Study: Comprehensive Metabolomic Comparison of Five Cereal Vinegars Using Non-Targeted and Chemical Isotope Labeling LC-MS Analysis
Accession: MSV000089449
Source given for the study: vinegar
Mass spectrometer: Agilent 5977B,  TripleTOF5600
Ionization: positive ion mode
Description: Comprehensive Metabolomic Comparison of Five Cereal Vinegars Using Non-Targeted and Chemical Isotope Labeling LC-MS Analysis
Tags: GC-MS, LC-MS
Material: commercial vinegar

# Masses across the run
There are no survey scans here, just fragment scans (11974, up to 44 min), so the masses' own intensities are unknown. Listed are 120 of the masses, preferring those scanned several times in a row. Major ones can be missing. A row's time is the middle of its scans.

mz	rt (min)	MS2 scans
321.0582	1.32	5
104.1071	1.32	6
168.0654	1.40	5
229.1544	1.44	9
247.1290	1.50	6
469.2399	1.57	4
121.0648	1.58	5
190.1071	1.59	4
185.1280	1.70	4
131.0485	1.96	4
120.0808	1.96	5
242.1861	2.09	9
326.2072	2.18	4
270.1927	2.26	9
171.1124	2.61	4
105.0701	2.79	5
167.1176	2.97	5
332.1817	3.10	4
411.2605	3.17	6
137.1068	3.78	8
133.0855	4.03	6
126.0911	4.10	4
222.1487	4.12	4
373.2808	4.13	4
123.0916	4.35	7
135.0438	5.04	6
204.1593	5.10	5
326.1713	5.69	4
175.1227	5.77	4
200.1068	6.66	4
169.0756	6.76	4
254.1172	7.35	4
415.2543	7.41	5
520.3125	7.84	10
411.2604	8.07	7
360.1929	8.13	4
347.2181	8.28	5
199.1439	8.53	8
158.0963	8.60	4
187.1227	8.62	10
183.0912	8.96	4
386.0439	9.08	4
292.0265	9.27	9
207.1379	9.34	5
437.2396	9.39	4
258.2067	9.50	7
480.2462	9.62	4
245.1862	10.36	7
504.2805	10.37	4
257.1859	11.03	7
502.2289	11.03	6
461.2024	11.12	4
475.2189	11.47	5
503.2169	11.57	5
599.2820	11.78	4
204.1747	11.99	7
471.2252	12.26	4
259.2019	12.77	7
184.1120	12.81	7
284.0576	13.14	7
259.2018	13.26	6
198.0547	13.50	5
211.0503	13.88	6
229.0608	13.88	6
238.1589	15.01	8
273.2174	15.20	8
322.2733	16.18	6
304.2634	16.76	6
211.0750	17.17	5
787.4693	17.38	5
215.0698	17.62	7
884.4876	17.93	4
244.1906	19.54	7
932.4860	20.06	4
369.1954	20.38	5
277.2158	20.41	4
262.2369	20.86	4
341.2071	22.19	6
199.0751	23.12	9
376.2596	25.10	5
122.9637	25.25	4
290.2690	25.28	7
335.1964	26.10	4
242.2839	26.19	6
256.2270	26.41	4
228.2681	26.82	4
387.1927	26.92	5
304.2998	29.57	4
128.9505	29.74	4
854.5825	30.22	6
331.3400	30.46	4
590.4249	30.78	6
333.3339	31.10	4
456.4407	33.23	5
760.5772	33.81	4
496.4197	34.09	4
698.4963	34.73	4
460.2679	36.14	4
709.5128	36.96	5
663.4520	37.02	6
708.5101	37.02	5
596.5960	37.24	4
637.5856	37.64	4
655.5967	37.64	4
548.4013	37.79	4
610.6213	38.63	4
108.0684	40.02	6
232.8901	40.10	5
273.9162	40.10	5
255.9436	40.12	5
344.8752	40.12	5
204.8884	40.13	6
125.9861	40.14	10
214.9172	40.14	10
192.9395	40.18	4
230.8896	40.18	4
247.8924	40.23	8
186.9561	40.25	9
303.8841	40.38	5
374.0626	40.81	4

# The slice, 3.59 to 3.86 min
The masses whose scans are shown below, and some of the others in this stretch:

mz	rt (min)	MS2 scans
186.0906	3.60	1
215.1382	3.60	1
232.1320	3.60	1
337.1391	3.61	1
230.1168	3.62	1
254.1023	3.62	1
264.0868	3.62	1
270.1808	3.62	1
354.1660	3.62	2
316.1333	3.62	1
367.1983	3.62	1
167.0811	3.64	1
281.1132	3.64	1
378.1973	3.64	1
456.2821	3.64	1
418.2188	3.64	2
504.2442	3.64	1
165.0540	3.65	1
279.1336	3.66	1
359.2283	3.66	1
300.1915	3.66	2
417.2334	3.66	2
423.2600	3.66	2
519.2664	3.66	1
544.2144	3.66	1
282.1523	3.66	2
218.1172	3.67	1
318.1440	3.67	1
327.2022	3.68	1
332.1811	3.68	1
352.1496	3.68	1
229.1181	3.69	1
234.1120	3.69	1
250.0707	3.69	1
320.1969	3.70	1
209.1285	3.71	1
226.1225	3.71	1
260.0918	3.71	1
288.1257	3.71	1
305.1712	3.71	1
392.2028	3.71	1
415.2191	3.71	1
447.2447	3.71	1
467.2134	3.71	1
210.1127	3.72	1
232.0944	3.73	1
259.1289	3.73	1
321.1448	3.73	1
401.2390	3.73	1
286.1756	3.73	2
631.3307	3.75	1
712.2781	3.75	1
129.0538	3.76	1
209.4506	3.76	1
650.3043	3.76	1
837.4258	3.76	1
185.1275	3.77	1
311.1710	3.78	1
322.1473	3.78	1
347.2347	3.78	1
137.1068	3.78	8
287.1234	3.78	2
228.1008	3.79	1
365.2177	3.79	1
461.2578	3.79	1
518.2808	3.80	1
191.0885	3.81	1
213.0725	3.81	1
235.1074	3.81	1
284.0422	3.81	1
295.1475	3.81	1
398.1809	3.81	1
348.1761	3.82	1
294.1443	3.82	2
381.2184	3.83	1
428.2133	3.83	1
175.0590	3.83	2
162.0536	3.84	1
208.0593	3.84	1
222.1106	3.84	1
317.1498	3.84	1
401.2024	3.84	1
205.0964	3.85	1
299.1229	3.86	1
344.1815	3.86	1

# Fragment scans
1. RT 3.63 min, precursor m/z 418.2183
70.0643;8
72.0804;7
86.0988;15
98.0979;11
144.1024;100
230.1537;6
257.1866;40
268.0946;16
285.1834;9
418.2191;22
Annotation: Likely formula C18H31N3O8 ([M+H]+, ion C18H32N3O8+).
Assigned peaks:
- 70.0643 C4H8N+
- 72.0804 C4H10N+
- 144.1024 C7H14NO2+
- 230.1537 C15H20NO+
- 257.1866 C13H25N2O3+
- 268.0946 C13H16O6+•
- 418.2191 C18H32N3O8+ precursor

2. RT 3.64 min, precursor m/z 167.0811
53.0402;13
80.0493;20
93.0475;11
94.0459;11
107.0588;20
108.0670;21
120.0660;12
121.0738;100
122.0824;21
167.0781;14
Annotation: Tentative composition C8H11N2O2+. This spectrum alone may not be enough to confirm it.

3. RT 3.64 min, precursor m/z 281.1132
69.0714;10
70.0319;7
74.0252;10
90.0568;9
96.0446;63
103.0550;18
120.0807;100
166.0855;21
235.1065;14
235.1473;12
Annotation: Tentatively beta-aspartyl-phenylalanine, NC(CC(=O)NC(Cc1ccccc1)C(=O)O)C(=O)O or a related isomer (C13H16N2O5, [M+H]+).
Structure candidates for C13H16N2O5 [M+H]+, most likely first:
- beta-aspartyl-phenylalanine, NC(CC(=O)NC(Cc1ccccc1)C(=O)O)C(=O)O: 39%
- Asp-Phe, NC(CC(=O)O)C(=O)NC(Cc1ccccc1)C(=O)O: 8%
- none of these: 53%
Assigned peaks:
- 96.0446 C5H6NO+
- 103.0550 C8H7+
- 120.0807 C8H10N+
- 166.0855 C9H12NO2+
- 235.1065 C12H15N2O3+ loss of CH2O2

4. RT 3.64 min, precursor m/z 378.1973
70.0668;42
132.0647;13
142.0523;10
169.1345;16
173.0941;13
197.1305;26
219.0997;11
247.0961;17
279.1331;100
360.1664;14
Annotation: Small ions: 169.1345 C9H17N2O+, 132.0647 C5H10NO3+. Formula: undetermined. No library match.

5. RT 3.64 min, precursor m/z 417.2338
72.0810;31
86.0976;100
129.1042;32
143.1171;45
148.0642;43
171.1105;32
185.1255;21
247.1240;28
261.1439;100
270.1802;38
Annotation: Tentative composition C18H33N4O7+.
Assigned peaks:
- 72.0810 C4H10N+
- 86.0976 C5H12N+
- 143.1171 C7H15N2O+
- 148.0642 C8H8N2O+•
- 261.1439 C11H21N2O5+
- 270.1802 C13H24N3O3+

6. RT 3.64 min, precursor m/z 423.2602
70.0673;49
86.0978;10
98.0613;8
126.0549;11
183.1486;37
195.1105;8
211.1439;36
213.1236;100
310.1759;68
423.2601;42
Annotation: Likely formula C21H34N4O5 ([M+H]+, ion C21H35N4O5+).
Structure candidates for C21H34N4O5 [M+H]+, most likely first:
- CC(C)CC(N)C(=O)N1CCCC1C(=O)N1CCCC1C(=O)N1CCCC1C(=O)O (in silico): 12%
- CCC(C)C(N)C(=O)N1CCCC1C(=O)N1CCCC1C(=O)N1CCCC1C(=O)O (in silico): 9%
- none of these: 79%
Assigned peaks:
- 98.0613 C5H8NO+
- 126.0549 C6H8NO2+
- 183.1486 C10H19N2O+
- 211.1439 C11H19N2O2+
- 213.1236 C10H17N2O3+
- 310.1759 C15H24N3O4+
- 423.2601 C21H35N4O5+ precursor

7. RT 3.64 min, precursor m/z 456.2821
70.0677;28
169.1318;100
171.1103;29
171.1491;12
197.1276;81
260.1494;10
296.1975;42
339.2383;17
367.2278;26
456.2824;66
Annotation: Tentative composition C21H38N5O6+.
Structure candidates for C21H37N5O6 [M+H]+, most likely first:
- CC(N)C(=O)NC(C)C(=O)N1CCCC1C(=O)NC(C(=O)NC(C(=O)O)C(C)C)C(C)C: 7%
- CC(NC(=O)C(C)NC(=O)C(NC(=O)C(NC(=O)C1CCCN1)C(C)C)C(C)C)C(=O)O (in silico): 5%
- none of these: 88%
Assigned peaks:
- 171.1491 C9H19N2O+
- 260.1494 C12H22NO5+
- 296.1975 C15H26N3O3+
- 339.2383 C17H31N4O3+
- 456.2824 C21H38N5O6+ precursor

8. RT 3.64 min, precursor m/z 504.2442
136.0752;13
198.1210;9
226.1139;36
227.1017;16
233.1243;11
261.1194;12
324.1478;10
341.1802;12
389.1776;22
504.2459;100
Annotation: Tentative composition C24H34N5O7+.
Assigned peaks:
- 136.0752 C8H10NO+
- 226.1139 C5H16N5O5+
- 233.1243 C8H17N4O4+
- 261.1194 C9H17N4O5+
- 341.1802 C15H25N4O5+
- 504.2459 C24H34N5O7+ precursor

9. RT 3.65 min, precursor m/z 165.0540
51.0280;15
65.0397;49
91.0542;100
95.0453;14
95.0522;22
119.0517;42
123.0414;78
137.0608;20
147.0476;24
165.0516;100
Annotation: Losses from the precursor: C2H2O3 to 91.0542. Small ions: 137.0608 C8H9O2+, 91.0542 C7H7+, 65.0397 C5H5+. Formula: undetermined. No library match.

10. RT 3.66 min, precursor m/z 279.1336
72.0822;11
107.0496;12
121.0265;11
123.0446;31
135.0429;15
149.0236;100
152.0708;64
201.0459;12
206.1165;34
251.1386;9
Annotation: Likely formula C14H18N2O4 ([M+H]+, ion C14H19N2O4+). Likely class: Carboxylic acids and derivatives.
Structure candidates for C14H18N2O4 [M+H]+, most likely first:
- CC(C)C1NC(=O)C(Cc2ccc(O)c(O)c2)NC1=O (in silico): 14%
- none of these: 86%
Assigned peaks:
- 107.0496 C7H7O+
- 123.0446 C7H7O2+
- 149.0236 C8H5O3+
- 152.0708 C8H10NO2+
- 206.1165 C12H16NO2+ loss of C2H3NO2
- 251.1386 C13H19N2O3+ loss of CO

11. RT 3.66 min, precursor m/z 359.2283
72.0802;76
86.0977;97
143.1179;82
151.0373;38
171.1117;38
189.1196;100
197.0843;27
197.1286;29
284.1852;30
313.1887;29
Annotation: Tentative composition C16H31N4O5+. This spectrum alone may not be enough to confirm it.
Structure candidates for C16H30N4O5 [M+H]+, most likely first:
- Gln-Val-Leu, CC(C)CC(NC(=O)C(NC(=O)C(N)CCC(N)=O)C(C)C)C(=O)O: 10%
- none of these: 90%
Assigned peaks:
- 72.0802 C4H10N+
- 86.0977 C5H12N+
- 143.1179 C7H15N2O+
- 151.0373 C6H5N3O2+•
- 197.0843 C13H11NO+•
- 197.1286 C10H17N2O2+
- 284.1852 C15H26NO4+ loss of CH5N3O
- 313.1887 C14H25N4O4+ loss of C2H6O

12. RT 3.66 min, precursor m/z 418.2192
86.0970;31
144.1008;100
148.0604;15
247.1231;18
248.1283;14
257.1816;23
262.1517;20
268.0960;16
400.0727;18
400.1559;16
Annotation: Composition C18H32N3O8+; not identified further. A better scan would help confirm this.

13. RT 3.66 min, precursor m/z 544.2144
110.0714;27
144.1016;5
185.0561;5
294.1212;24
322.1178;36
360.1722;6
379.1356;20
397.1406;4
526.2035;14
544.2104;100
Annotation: Losses from the precursor: H2O to 526.2035. Formula: undetermined. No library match.

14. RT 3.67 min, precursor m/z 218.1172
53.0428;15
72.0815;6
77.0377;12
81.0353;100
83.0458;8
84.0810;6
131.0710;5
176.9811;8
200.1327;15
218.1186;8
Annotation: Small ions: 84.0810 C5H10N+, 72.0815 C4H10N+. Formula: undetermined. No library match.

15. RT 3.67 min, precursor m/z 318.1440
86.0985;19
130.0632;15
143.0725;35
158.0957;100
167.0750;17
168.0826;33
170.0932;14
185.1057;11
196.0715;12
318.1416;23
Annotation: Likely formula C16H19N3O4 ([M+H]+, ion C16H20N3O4+). Likely class: Harmala alkaloids.
Structure candidates for C16H19N3O4 [M+H]+, most likely first:
- CC1NC(C(=O)NC(CO)C(=O)O)Cc2c1[nH]c1ccccc21 (in silico): 19%
- none of these: 81%
Assigned peaks:
- 143.0725 C10H9N+•
- 158.0957 C11H12N+
- 170.0932 C7H12N3O2+
- 196.0715 C8H10N3O3+
- 318.1416 C16H20N3O4+ precursor

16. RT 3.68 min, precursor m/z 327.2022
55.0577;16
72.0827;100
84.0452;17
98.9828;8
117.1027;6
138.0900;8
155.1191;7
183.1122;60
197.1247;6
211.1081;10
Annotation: Small ions: 155.1191 C8H15N2O+, 117.1027 C5H13N2O+, 84.0452 C4H6NO+. Formula: undetermined. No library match.

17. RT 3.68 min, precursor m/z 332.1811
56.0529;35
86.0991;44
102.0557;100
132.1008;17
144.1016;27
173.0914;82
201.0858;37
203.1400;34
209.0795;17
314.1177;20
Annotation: Likely formula C14H25N3O6 ([M+H]+, ion C14H26N3O6+).
Structure candidates for C14H25N3O6 [M+H]+, most likely first:
- Glu-Ala-Leu, CC(C)CC(NC(=O)C(C)NC(=O)C(N)CCC(=O)O)C(=O)O: 19%
- Glu-Ala-Ile, CCC(C)C(NC(=O)C(C)NC(=O)C(N)CCC(=O)O)C(=O)O: 7%
- Ala-Glu-Ile, CCC(C)C(NC(=O)C(CCC(=O)O)NC(=O)C(C)N)C(=O)O: 6%
- Ile-Glu-Ala, CCC(C)C(N)C(=O)NC(CCC(=O)O)C(=O)NC(C)C(=O)O: 5%
- none of these: 63%
Assigned peaks:
- 102.0557 C4H8NO2+
- 144.1016 C7H14NO2+
- 173.0914 C7H13N2O3+
- 203.1400 C9H19N2O3+

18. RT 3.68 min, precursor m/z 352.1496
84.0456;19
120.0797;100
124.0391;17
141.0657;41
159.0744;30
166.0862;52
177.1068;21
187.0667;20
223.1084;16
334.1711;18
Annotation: Composition C16H22N3O6+; not identified further.

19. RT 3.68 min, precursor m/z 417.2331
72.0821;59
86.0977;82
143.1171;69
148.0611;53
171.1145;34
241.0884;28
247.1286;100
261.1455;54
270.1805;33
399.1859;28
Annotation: Small ions: 86.0977 C5H12N+. Formula: undetermined. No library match.

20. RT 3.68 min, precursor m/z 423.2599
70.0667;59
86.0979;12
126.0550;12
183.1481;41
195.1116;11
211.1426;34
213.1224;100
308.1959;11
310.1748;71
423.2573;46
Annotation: Likely formula C21H34N4O5 ([M+H]+, ion C21H35N4O5+). Likely class: Polypeptides.
Structure candidates for C21H34N4O5 [M+H]+, most likely first:
- CC(C)CC(N)C(=O)N1CCCC1C(=O)N1CCCC1C(=O)N1CCCC1C(=O)O (in silico): 12%
- CCC(C)C(N)C(=O)N1CCCC1C(=O)N1CCCC1C(=O)N1CCCC1C(=O)O (in silico): 9%
- none of these: 79%
Assigned peaks:
- 126.0550 C6H8NO2+
- 213.1224 C10H17N2O3+
- 308.1959 C16H26N3O3+
- 310.1748 C15H24N3O4+
- 423.2573 C21H35N4O5+ precursor

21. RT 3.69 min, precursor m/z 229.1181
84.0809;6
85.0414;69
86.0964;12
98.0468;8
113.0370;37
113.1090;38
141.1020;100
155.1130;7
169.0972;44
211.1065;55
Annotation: Tentative composition C10H17N2O4+. This spectrum alone may not be enough to confirm it.

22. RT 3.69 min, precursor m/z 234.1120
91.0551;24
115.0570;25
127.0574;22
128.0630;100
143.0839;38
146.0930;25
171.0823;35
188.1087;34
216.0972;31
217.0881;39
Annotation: Small ions: 91.0551 C7H7+. Formula: undetermined. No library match.

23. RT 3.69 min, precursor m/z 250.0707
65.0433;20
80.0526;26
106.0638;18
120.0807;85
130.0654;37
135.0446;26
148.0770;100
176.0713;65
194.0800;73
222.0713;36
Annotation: Losses from the precursor: C2H2O3 to 176.0713. Small ions: 130.0654 C9H8N+, 120.0807 C8H10N+. Formula: undetermined. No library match.

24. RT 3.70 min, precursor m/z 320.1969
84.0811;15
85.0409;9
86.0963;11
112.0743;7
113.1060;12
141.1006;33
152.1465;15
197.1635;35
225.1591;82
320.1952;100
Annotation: Small ions: 86.0963 C5H12N+, 85.0409 C3H5N2O+, 84.0811 C5H10N+. Formula: undetermined. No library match.

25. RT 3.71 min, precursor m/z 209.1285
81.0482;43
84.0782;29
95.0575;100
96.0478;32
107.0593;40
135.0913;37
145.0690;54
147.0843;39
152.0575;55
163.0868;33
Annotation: Losses from the precursor: C2H6O to 163.0868. Small ions: 135.0913 C8H11N2+. Formula: undetermined. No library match.

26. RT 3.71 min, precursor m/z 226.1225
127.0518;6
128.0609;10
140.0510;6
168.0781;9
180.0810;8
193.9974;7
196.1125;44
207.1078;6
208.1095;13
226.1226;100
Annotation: Likely formula C15H15NO ([M+H]+, ion C15H16NO+).

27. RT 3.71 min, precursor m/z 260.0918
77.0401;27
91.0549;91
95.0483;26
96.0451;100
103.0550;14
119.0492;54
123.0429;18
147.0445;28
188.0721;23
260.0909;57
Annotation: Tentative composition C14H14NO4+.
Assigned peaks:
- 91.0549 C7H7+
- 95.0483 C6H7O+
- 96.0451 C5H6NO+
- 103.0550 C8H7+
- 119.0492 C8H7O+
- 147.0445 C9H7O2+
- 188.0721 C11H10NO2+ loss of C3H4O2
- 260.0909 C14H14NO4+ precursor

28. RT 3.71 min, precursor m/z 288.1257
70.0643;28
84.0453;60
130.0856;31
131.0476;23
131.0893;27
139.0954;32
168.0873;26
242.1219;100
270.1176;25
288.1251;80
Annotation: Losses from the precursor: CH2O2 to 242.1219. Small ions: 84.0453 C4H6NO+, 70.0643 C4H8N+. Formula: undetermined. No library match.

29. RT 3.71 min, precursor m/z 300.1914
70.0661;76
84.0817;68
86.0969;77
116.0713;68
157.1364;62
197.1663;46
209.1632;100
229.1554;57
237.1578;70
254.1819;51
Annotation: Small ions: 116.0713 C5H10NO2+, 86.0969 C5H12N+, 84.0817 C5H10N+, 70.0661 C4H8N+. Formula: undetermined. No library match.

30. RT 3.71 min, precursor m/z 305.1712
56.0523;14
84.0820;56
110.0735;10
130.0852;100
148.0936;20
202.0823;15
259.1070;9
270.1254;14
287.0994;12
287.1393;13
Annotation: Small ions: 84.0820 C5H10N+. Formula: undetermined. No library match.

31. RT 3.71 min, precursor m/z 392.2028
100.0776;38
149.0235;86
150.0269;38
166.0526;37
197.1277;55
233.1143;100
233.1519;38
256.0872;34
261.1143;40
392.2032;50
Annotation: Formula: undetermined. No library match.

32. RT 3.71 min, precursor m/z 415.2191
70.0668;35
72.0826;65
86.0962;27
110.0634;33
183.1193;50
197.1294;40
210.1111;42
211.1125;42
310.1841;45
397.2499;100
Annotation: Small ions: 86.0962 C5H12N+. Formula: undetermined. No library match.

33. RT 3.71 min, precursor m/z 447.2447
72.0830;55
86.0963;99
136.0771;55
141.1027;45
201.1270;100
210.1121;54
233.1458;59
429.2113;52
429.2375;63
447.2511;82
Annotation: Losses from the precursor: H2O to 429.2375. Small ions: 86.0963 C5H12N+. Formula: undetermined. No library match.

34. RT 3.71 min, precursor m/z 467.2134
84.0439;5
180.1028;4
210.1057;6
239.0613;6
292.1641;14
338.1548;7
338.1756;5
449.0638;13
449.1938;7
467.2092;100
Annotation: Small ions: 84.0439 C4H6NO+. Formula: undetermined. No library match.

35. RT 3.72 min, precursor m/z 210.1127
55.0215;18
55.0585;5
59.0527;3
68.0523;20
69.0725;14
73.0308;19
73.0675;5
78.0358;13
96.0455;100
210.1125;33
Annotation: Small ions: 96.0455 C5H6NO+. Ranked ion formulas (unconfirmed): C11H16NO3+ 0.12. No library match.

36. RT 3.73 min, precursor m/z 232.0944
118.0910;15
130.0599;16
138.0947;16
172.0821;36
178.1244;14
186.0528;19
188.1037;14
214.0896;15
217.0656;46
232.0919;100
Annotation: Losses from the precursor: C2H6O to 186.0528. Formula: undetermined. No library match.

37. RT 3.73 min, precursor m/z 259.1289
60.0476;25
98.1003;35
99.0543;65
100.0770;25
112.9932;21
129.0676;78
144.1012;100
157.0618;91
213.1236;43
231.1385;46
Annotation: Tentative composition C11H19N2O5+. This spectrum alone may not be enough to confirm it.
Assigned peaks:
- 99.0543 C4H7N2O+
- 100.0770 C5H10NO+
- 144.1012 C7H14NO2+
- 157.0618 C6H9N2O3+
- 213.1236 C10H17N2O3+ loss of CH2O2

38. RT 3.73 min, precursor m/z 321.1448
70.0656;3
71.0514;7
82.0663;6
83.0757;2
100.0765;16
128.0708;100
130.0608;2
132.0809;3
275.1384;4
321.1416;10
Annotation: Likely formula C16H20N2O5 ([M+H]+, ion C16H21N2O5+). Likely class: Carboxylic acids and derivatives.
Structure candidates for C16H20N2O5 [M+H]+, most likely first:
- O=C(CN1CCCC1C(=O)O)NC(Cc1ccccc1)C(=O)O (in silico): 19%
- none of these: 81%
Assigned peaks:
- 82.0663 C5H8N+
- 100.0765 C5H10NO+
- 128.0708 C6H10NO2+
- 275.1384 C15H19N2O3+ loss of CH2O2
- 321.1416 C16H21N2O5+ precursor

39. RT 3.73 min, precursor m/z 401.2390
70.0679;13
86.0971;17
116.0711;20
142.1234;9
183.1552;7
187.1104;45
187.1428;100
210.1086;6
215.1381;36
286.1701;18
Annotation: Likely formula C18H32N4O6 ([M+H]+, ion C18H33N4O6+).
Structure candidates for C18H32N4O6 [M+H]+, most likely first:
- CC(C)CC(NC(=O)C(N)C(C)O)C(=O)NC(C)C(=O)N1CCCC1C(=O)O (in silico): 7%
- CCC(C)C(NC(=O)C(N)C(C)O)C(=O)NC(C)C(=O)N1CCCC1C(=O)O (in silico): 6%
- none of these: 87%
Assigned peaks:
- 86.0971 C5H12N+
- 116.0711 C5H10NO2+
- 142.1234 C8H16NO+
- 187.1104 C11H13N3+•
- 210.1086 C6H16N3O5+
- 215.1381 C10H19N2O3+
- 286.1701 C17H22N2O2+•

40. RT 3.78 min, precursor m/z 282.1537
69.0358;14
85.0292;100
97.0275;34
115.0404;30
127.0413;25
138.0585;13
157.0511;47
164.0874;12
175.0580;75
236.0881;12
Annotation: Small ions: 85.0292 C4H5O2+. Formula: undetermined. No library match.

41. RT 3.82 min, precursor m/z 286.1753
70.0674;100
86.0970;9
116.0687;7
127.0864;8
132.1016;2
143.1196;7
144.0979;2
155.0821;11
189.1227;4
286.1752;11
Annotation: Tentative composition C13H24N3O4+. This spectrum alone may not be enough to confirm it. Much of the strong signal is not assigned to this ion.

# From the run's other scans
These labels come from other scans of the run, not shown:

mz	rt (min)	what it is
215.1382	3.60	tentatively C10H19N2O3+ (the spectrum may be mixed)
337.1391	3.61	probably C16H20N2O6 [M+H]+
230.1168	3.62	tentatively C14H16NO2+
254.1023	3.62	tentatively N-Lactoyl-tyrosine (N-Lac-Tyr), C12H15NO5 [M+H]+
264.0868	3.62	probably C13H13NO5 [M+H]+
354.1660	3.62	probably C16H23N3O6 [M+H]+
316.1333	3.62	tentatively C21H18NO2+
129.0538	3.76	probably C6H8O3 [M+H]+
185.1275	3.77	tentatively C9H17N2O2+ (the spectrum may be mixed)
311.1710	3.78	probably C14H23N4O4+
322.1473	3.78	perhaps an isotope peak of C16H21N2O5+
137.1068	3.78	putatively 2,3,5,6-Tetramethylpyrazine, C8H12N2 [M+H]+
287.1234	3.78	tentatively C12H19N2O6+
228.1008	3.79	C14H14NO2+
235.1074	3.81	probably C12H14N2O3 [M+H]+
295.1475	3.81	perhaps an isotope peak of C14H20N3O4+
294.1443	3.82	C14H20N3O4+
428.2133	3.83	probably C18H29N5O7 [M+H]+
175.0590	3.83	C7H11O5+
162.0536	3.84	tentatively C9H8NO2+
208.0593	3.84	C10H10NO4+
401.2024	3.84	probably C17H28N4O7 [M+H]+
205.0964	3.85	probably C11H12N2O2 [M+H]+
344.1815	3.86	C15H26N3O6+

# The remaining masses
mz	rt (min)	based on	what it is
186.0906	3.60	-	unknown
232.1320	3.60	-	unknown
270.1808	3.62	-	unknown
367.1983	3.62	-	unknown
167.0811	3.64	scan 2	tentatively C8H11N2O2+
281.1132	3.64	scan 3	tentatively beta-aspartyl-phenylalanine or an isomer, C13H16N2O5 [M+H]+
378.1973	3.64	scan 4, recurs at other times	unknown (perhaps background, or a peak's tail)
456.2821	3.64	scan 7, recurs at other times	tentatively C21H38N5O6+ (perhaps background, or a peak's tail)
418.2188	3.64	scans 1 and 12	probably C18H31N3O8 [M+H]+
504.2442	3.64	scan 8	tentatively C24H34N5O7+
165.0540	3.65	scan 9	unknown
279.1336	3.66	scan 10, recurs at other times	probably C14H18N2O4 [M+H]+ (perhaps background, or a peak's tail)
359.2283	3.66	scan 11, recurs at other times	tentatively C16H31N4O5+ (perhaps background, or a peak's tail)
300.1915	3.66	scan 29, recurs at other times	unknown (perhaps background, or a peak's tail)
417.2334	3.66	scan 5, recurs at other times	tentatively C18H33N4O7+ (perhaps background, or a peak's tail)
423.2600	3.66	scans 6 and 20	probably C21H34N4O5 [M+H]+
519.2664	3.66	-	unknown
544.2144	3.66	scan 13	unknown
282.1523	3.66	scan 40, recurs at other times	unknown (perhaps background, or a peak's tail)
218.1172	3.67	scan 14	unknown
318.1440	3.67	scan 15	probably C16H19N3O4 [M+H]+
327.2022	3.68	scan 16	unknown
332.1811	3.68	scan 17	probably C14H25N3O6 [M+H]+
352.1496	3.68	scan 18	probably C16H22N3O6+
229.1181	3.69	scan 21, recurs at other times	tentatively C10H17N2O4+ (perhaps background, or a peak's tail)
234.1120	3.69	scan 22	unknown
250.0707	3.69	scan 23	unknown
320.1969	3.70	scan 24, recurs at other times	unknown (perhaps background, or a peak's tail)
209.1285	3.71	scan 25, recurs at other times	unknown (perhaps background, or a peak's tail)
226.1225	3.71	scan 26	probably C15H15NO [M+H]+
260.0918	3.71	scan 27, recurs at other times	tentatively C14H14NO4+ (perhaps background, or a peak's tail)
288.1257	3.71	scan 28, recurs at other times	unknown (perhaps background, or a peak's tail)
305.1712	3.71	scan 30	unknown
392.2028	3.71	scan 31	unknown
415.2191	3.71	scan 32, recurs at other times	unknown (perhaps background, or a peak's tail)
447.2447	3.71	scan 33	unknown
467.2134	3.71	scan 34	unknown
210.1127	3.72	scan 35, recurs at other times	unknown (perhaps background, or a peak's tail)
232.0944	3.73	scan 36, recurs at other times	unknown (perhaps background, or a peak's tail)
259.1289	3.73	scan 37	tentatively C11H19N2O5+
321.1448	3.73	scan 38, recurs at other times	probably C16H20N2O5 [M+H]+ (perhaps background, or a peak's tail)
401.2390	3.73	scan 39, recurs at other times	probably C18H32N4O6 [M+H]+ (perhaps background, or a peak's tail)
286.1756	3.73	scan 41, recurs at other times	tentatively C13H24N3O4+ (the spectrum may be mixed) (perhaps background, or a peak's tail)
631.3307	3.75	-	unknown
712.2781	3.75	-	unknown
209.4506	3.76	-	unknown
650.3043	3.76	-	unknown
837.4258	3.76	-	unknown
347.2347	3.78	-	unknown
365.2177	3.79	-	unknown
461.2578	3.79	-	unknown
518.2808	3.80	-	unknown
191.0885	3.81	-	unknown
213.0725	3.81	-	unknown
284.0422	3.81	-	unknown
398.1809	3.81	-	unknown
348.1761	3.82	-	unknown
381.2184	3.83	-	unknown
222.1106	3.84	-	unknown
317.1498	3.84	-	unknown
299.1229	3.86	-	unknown